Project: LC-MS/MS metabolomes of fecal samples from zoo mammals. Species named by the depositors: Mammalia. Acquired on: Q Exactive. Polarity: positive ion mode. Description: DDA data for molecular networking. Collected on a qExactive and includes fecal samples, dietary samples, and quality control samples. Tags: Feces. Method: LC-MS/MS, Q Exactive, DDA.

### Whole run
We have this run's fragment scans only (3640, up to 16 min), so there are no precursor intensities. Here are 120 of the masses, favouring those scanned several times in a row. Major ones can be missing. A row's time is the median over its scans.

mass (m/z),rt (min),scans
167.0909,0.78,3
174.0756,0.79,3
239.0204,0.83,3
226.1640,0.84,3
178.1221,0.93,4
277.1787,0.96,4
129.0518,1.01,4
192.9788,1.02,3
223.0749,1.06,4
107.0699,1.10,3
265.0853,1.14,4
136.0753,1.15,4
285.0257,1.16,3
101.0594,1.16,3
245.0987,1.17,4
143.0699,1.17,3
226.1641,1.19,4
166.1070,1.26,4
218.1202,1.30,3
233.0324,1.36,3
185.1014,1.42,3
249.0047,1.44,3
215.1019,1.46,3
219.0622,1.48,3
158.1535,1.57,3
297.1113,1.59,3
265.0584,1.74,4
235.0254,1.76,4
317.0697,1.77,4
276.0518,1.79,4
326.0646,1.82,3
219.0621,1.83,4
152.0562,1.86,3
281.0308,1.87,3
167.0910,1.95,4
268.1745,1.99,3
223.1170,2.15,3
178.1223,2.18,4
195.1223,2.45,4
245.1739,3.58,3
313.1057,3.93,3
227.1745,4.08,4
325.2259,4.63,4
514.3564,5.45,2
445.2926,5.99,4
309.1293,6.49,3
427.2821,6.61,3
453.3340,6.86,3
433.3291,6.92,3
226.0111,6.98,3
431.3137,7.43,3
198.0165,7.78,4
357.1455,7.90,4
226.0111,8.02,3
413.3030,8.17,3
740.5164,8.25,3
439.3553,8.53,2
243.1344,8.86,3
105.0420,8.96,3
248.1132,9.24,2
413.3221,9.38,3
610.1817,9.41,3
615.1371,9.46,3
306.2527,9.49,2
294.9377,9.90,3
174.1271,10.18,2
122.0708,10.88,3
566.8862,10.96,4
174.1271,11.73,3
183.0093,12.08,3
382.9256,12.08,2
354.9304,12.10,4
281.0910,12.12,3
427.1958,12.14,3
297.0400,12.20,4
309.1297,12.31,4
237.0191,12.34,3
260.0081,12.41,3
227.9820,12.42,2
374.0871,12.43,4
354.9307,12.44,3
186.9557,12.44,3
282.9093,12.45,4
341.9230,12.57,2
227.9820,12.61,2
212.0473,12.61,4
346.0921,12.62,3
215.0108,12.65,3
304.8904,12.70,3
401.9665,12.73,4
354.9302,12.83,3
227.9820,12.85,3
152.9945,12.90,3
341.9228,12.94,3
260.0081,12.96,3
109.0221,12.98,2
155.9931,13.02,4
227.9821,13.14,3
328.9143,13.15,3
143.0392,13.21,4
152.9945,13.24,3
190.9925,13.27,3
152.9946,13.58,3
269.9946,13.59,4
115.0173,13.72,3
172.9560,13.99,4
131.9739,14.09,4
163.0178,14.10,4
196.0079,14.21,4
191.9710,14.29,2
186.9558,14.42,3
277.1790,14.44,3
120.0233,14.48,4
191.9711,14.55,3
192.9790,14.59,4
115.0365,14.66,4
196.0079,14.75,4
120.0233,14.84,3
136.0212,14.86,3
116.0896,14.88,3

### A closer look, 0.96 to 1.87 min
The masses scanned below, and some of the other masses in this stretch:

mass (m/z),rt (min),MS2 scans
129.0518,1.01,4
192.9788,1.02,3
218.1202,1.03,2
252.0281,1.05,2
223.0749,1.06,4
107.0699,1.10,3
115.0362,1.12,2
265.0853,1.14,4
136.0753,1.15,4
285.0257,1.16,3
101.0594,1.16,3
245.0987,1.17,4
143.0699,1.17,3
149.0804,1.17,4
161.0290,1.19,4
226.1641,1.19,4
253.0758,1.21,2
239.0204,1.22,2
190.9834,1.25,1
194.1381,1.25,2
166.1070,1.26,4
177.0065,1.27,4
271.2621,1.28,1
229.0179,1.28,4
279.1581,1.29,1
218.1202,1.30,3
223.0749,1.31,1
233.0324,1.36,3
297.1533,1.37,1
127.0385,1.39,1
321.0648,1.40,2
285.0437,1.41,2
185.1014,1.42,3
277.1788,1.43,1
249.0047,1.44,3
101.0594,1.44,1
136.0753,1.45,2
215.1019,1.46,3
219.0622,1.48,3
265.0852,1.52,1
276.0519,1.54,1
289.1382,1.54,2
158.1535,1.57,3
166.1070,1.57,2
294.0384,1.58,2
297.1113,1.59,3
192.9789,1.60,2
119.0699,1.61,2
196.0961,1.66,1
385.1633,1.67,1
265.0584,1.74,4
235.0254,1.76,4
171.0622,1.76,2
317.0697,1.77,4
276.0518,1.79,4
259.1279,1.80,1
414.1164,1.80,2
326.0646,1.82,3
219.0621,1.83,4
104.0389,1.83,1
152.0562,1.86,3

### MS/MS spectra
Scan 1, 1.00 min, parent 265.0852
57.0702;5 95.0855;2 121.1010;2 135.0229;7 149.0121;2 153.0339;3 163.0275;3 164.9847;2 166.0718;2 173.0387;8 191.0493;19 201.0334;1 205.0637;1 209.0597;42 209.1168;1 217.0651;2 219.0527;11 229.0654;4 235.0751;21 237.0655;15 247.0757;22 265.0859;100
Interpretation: The ion is best explained as C17H13O3+.
Annotated peaks: 265.0859 = C17H13O3+ precursor; 247.0757 = C17H11O2+ (loss of H2O); 235.0751 = C16H11O2+ (loss of CH2O); 229.0654 = C17H9O+ (loss of 2 H2O); 217.0651 = C16H9O+ (loss of CH4O2); 209.0597 = C14H9O2+ (loss of C3H4O)

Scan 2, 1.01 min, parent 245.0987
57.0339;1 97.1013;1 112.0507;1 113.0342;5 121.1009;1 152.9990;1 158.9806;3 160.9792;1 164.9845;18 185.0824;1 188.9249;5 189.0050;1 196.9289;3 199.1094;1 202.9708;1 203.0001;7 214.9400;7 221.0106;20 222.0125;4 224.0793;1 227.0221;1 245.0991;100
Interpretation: Tentative composition C9H18NaO6+. This ion alone may not settle the call.

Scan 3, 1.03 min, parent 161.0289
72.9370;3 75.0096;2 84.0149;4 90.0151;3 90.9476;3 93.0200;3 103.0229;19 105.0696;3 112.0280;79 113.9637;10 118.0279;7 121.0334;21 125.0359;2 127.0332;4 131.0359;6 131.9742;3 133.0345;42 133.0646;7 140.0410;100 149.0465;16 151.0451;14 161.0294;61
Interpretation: Reads as magnesium adduct ion (MgC5H8NO2Na+). Confidence 0.67.

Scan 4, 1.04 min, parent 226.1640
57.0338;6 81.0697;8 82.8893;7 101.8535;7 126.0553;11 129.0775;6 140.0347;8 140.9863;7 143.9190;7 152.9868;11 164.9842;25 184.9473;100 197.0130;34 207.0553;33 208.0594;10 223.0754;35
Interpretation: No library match. No confident formula. Fragments with one fitting formula: 81.0697 C6H9+.

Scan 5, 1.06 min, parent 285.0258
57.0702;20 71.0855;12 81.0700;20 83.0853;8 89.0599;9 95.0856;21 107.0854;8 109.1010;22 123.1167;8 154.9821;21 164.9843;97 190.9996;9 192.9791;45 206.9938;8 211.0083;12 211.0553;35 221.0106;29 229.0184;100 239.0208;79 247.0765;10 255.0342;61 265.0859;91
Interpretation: Reads as iron adduct ion (FeC7H17O8+). A better scan would help confirm this. Confidence 0.74.

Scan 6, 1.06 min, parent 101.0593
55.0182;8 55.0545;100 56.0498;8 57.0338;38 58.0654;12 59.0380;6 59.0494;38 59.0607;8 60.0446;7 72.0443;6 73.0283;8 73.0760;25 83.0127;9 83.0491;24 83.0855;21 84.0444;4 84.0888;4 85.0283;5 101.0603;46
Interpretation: Ion C5H9O2+, likely [M+H]+ of C5H8O2; structure open. Confidence 0.84.
Annotated peaks: 101.0603 = C5H9O2+ precursor; 85.0283 = C4H5O2+ (loss of CH4); 83.0491 = C5H7O+ (loss of H2O); 73.0283 = C3H5O2+ (loss of C2H4); 59.0494 = C3H7O+ (loss of C2H2O); 57.0338 = C3H5O+ (loss of C2H4O); 55.0545 = C4H7+ (loss of CH2O2); 55.0182 = C3H3O+ (loss of C2H6O)
Candidates, with the chance of each: 3-Hydroxy-2-methyl-[S-(R,R)]-butanoic acid, CC(O)C(C)C(=O)O as [M+H-H2O]+ 7%; 5-valerolactone, O=C1CCCCO1 as [M+H]+ 5%; CCC(=O)C(C)=O as [M+H]+ 4%; Coffee furanone, CC1OCCC1=O as [M+H]+ 3%; not listed 81%

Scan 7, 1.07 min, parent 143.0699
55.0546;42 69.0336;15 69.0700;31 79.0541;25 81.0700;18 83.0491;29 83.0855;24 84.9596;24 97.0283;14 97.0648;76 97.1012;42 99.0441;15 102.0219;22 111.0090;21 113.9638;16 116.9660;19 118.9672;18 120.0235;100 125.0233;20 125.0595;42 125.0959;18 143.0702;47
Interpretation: Ion formula C7H11O3+; adduct and structure open. Confidence 0.98.
Annotated peaks: 143.0702 = C7H11O3+ precursor; 125.0595 = C7H9O2+ (loss of H2O); 99.0441 = C5H7O2+ (loss of C2H4O); 97.0648 = C6H9O+ (loss of CH2O2); 97.0283 = C5H5O2+ (loss of C2H6O); 83.0491 = C5H7O+ (loss of C2H4O2); 81.0700 = C6H9+ (loss of CH2O3); 79.0541 = C6H7+ (loss of CH2O2 + H2O); 69.0700 = C5H9+ (loss of C2H2O3); 69.0336 = C4H5O+ (loss of C3H6O2); 55.0546 = C4H7+ (loss of C3H4O3)

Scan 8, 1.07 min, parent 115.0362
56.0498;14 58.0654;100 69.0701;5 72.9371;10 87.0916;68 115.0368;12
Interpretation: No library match. No confident formula.

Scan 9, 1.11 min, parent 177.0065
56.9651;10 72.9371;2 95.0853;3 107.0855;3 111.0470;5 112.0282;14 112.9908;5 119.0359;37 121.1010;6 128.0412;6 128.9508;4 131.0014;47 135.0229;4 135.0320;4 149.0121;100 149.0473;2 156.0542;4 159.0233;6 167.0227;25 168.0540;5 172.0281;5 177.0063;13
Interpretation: Likely metal adduct ion. Confidence 0.84.

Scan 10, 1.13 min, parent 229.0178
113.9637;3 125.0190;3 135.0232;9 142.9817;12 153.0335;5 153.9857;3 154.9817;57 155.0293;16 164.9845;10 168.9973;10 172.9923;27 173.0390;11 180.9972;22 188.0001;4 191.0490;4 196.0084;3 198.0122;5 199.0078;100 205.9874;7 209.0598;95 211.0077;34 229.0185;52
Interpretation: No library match. No confident formula. Losses from the precursor: H2O to 211.0077, CH2O to 199.0078.

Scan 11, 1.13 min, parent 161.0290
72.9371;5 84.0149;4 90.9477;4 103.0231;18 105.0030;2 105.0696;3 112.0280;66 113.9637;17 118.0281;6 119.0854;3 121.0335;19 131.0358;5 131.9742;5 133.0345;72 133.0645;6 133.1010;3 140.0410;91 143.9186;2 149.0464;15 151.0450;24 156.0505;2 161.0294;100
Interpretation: Reads as magnesium adduct ion (MgC5H8NO2Na+). Confidence 0.67.

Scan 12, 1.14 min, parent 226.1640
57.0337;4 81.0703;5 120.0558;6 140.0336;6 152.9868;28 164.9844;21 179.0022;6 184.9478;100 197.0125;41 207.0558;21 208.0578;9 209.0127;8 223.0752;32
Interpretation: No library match. No confident formula. Fragments with one fitting formula: 81.0703 C6H9+.

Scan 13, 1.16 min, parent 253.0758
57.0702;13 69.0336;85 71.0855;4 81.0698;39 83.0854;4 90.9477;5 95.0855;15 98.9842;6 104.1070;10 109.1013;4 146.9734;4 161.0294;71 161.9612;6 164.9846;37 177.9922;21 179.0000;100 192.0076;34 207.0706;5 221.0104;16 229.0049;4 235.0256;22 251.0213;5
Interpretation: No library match. No confident formula. Fragments with one fitting formula: 95.0855 C7H11+, 81.0698 C6H9+, 69.0336 C4H5O+, 57.0702 C4H9+.

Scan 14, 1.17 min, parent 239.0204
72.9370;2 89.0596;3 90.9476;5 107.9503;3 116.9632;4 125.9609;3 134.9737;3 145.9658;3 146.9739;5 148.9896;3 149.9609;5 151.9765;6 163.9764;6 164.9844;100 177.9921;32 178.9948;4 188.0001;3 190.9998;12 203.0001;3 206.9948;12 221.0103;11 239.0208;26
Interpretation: Reads as iron adduct ion (FeC6H15O6+). Confidence 0.93.

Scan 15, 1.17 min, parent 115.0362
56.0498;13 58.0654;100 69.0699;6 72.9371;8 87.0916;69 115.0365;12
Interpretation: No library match. No confident formula.

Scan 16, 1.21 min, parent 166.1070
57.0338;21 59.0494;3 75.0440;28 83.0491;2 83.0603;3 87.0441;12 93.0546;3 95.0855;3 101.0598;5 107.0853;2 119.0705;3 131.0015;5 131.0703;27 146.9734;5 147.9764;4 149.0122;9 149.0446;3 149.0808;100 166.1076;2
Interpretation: Ion C6H16NO4+, likely [M+NH4]+ of C6H12O4; structure open. Confidence 0.98.
Annotated peaks: 166.1076 = C6H16NO4+ precursor; 149.0808 = C6H13O4+ (loss of NH3); 131.0703 = C6H11O3+ (loss of H2O + NH3); 101.0598 = C5H9O2+; 87.0441 = C4H7O2+; 75.0440 = C3H7O2+ (loss of C3H9NO2); 57.0338 = C3H5O+
Candidates for C6H12O4 [M+NH4]+, with the chance of each: Glycerol 1-propanoate, CCC(=O)OCC(O)CO 12%; 3-(oxiran-2-ylmethoxy)propane-1,2-diol, OCC(O)COCC1CO1 11%; 2-(2-hydroxyethyl)-1,3-dioxan-5-ol, OCCC1OCC(O)CO1 7%; [5-(hydroxymethyl)-1,4-dioxan-2-yl]methanol, OCC1COC(CO)CO1 5%; not listed 65%

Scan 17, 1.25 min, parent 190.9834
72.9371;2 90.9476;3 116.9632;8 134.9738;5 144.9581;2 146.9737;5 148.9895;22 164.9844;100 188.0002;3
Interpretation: Likely inorganic or metal-containing ion. Confidence 0.80.

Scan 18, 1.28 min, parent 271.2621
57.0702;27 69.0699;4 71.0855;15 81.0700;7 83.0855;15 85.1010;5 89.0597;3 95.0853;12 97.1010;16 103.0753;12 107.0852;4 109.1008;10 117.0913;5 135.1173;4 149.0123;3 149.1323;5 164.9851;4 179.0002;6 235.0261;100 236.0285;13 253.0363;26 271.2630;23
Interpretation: Tentative composition C17H35O2+. Some main peaks are unassigned, so the spectrum may be mixed.

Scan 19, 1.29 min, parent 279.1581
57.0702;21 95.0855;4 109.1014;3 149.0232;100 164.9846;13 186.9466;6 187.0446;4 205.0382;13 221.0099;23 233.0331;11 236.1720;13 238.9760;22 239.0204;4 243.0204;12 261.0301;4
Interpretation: Ion C16H23O4+, likely [M+H]+ of C16H22O4; structure open. Confidence 0.82. Likely class: Benzene and substituted derivatives.
Annotated peaks: 149.0232 = C8H5O3+ (loss of C8H18O); 57.0702 = C4H9+
Candidates for C16H22O4 [M+H]+, with the chance of each: Dibutyl phthalate, CCCCOC(=O)c1ccccc1C(=O)OCCCC 33%; Diisobutyl phthalate, CC(C)COC(=O)c1ccccc1C(=O)OCC(C)C 8%; MEHP, CCCCC(CC)COC(=O)c1ccccc1C(=O)O 3%; not listed 56%

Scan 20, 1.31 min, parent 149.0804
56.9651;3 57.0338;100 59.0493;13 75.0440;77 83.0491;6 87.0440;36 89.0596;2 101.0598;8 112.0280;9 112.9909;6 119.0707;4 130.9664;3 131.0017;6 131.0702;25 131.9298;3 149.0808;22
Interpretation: Level 3: related to the [M+H]+ ion of Ethylene glycol diglycidyl ether, C(COCC1CO1)OCC1CO1, with -C2H2 (-26.0157 Da). So [M+H]+ of C6H12O4. The formula is firmer than the structure.
Annotated peaks: 149.0808 = C6H13O4+ precursor; 131.0702 = C6H11O3+ (loss of H2O); 119.0707 = C5H11O3+ (loss of CH2O); 101.0598 = C5H9O2+ (loss of CH4O2); 89.0596 = C4H9O2+ (loss of C2H4O2); 87.0440 = C4H7O2+ (loss of C2H6O2); 83.0491 = C5H7O+; 75.0440 = C3H7O2+ (loss of C3H6O2); 59.0493 = C3H7O+ (loss of C3H6O3); 57.0338 = C3H5O+ (loss of C3H8O3)

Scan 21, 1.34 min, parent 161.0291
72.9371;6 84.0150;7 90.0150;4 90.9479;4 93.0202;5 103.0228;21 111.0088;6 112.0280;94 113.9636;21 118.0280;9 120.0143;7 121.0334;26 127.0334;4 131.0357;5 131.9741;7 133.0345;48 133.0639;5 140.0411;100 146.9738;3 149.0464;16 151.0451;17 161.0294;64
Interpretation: Reads as magnesium adduct ion (MgC5H8NO2Na+). Confidence 0.67.

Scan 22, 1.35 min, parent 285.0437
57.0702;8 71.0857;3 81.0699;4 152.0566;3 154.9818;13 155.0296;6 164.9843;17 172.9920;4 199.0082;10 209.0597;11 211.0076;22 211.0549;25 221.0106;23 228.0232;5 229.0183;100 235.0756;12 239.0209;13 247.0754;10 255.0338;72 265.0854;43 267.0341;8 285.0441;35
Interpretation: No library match. No confident formula. Losses from the precursor: CH2O to 255.0338. Fragments with one fitting formula: 57.0702 C4H9+.

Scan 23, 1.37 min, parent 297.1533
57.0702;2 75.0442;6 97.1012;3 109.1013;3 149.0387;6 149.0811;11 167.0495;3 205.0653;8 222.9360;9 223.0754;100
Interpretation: Tentative composition C12H25O8+. A better scan would help confirm this. Some main peaks are unassigned, so the spectrum may be mixed.

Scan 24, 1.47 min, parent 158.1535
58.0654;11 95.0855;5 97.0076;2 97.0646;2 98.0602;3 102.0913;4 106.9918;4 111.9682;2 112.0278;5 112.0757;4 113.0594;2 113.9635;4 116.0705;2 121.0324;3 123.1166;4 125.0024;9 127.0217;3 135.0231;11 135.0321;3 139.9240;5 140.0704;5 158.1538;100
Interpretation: Tentative composition C9H20NO+. A better scan would help confirm this.

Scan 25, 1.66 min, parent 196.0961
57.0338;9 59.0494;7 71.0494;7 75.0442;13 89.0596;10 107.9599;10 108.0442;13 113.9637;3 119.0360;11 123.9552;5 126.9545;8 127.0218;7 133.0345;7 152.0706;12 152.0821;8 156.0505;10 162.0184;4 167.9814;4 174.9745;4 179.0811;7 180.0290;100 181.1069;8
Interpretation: Ion C10H14NO3+, likely [M+H]+ of C10H13NO3; structure open. Some main peaks are unassigned, so the spectrum may be mixed.

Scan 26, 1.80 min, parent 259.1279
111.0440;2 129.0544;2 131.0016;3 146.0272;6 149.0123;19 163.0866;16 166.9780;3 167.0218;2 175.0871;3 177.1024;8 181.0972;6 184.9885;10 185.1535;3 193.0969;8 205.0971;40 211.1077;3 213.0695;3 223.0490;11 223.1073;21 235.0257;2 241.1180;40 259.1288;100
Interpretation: Tentative composition C11H19N2O5+. This ion alone may not settle the call. Confidence 0.77.
Annotated peaks: 259.1288 = C11H19N2O5+ precursor; 241.1180 = C11H17N2O4+ (loss of H2O); 223.1073 = C11H15N2O3+ (loss of 2 H2O); 211.1077 = C10H15N2O3+ (loss of CH4O2); 205.0971 = C11H13N2O2+ (loss of 3 H2O); 193.0969 = C10H13N2O2+; 181.0972 = C9H13N2O2+ (loss of C2H6O3); 177.1024 = C10H13N2O+; 175.0871 = C10H11N2O+; 163.0866 = C9H11N2O+; 129.0544 = C6H9O3+ (loss of C5H10N2O2); 111.0440 = C6H7O2+ (loss of C5H12N2O3)

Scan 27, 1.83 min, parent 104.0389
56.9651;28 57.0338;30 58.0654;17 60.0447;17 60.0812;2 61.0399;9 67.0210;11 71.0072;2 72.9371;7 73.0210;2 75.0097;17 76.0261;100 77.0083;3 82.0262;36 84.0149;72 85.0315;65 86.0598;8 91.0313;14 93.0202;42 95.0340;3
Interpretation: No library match. No confident formula. Fragments with one fitting formula: 58.0654 C3H8N+.

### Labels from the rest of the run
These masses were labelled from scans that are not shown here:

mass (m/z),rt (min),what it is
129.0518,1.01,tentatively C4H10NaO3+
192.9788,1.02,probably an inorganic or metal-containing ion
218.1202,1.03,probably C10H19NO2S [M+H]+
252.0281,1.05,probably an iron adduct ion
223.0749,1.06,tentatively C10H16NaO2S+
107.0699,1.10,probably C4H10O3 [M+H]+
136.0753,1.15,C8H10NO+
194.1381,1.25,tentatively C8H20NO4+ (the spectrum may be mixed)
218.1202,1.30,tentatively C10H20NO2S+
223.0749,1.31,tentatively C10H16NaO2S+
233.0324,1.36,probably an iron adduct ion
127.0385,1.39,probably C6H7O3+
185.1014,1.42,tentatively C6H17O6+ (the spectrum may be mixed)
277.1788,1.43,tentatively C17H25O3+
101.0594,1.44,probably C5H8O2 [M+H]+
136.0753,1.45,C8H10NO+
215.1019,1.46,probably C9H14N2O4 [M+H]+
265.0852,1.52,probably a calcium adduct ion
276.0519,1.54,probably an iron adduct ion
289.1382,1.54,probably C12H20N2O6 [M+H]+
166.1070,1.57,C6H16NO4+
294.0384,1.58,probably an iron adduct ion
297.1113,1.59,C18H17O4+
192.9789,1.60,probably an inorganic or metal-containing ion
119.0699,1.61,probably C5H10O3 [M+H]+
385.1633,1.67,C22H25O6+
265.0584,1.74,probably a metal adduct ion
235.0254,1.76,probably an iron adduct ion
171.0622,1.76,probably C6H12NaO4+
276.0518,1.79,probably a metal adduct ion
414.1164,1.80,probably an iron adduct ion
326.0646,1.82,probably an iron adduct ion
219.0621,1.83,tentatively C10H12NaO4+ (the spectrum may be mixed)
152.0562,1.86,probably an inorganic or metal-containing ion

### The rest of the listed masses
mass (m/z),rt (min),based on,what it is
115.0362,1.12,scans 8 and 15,unknown
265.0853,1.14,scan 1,C17H13O3+
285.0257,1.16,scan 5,probably an iron adduct ion
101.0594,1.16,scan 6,probably C5H8O2 [M+H]+
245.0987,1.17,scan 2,tentatively C9H18NaO6+
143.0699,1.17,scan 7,C7H11O3+
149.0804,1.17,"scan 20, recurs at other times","probably C6H12O4 [M+H]+ (perhaps background, or a peak's tail)"
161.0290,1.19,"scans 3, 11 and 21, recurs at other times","probably a magnesium adduct ion (perhaps background, or a peak's tail)"
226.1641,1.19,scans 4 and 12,unknown
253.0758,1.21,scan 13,unknown
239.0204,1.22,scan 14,probably an iron adduct ion
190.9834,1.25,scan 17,probably an inorganic or metal-containing ion
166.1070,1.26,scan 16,probably C6H12O4 [M+NH4]+
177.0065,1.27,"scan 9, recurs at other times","probably a metal adduct ion (perhaps background, or a peak's tail)"
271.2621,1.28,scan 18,tentatively C17H35O2+ (the spectrum may be mixed)
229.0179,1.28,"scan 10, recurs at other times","unknown (perhaps background, or a peak's tail)"
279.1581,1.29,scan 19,probably C16H22O4 [M+H]+
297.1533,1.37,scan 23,tentatively C12H25O8+ (the spectrum may be mixed)
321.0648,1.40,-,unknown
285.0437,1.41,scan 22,unknown
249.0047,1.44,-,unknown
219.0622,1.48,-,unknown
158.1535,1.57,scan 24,tentatively C9H20NO+
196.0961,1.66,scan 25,probably C10H13NO3 [M+H]+ (the spectrum may be mixed)
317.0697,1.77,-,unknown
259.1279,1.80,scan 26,tentatively C11H19N2O5+
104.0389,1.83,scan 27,unknown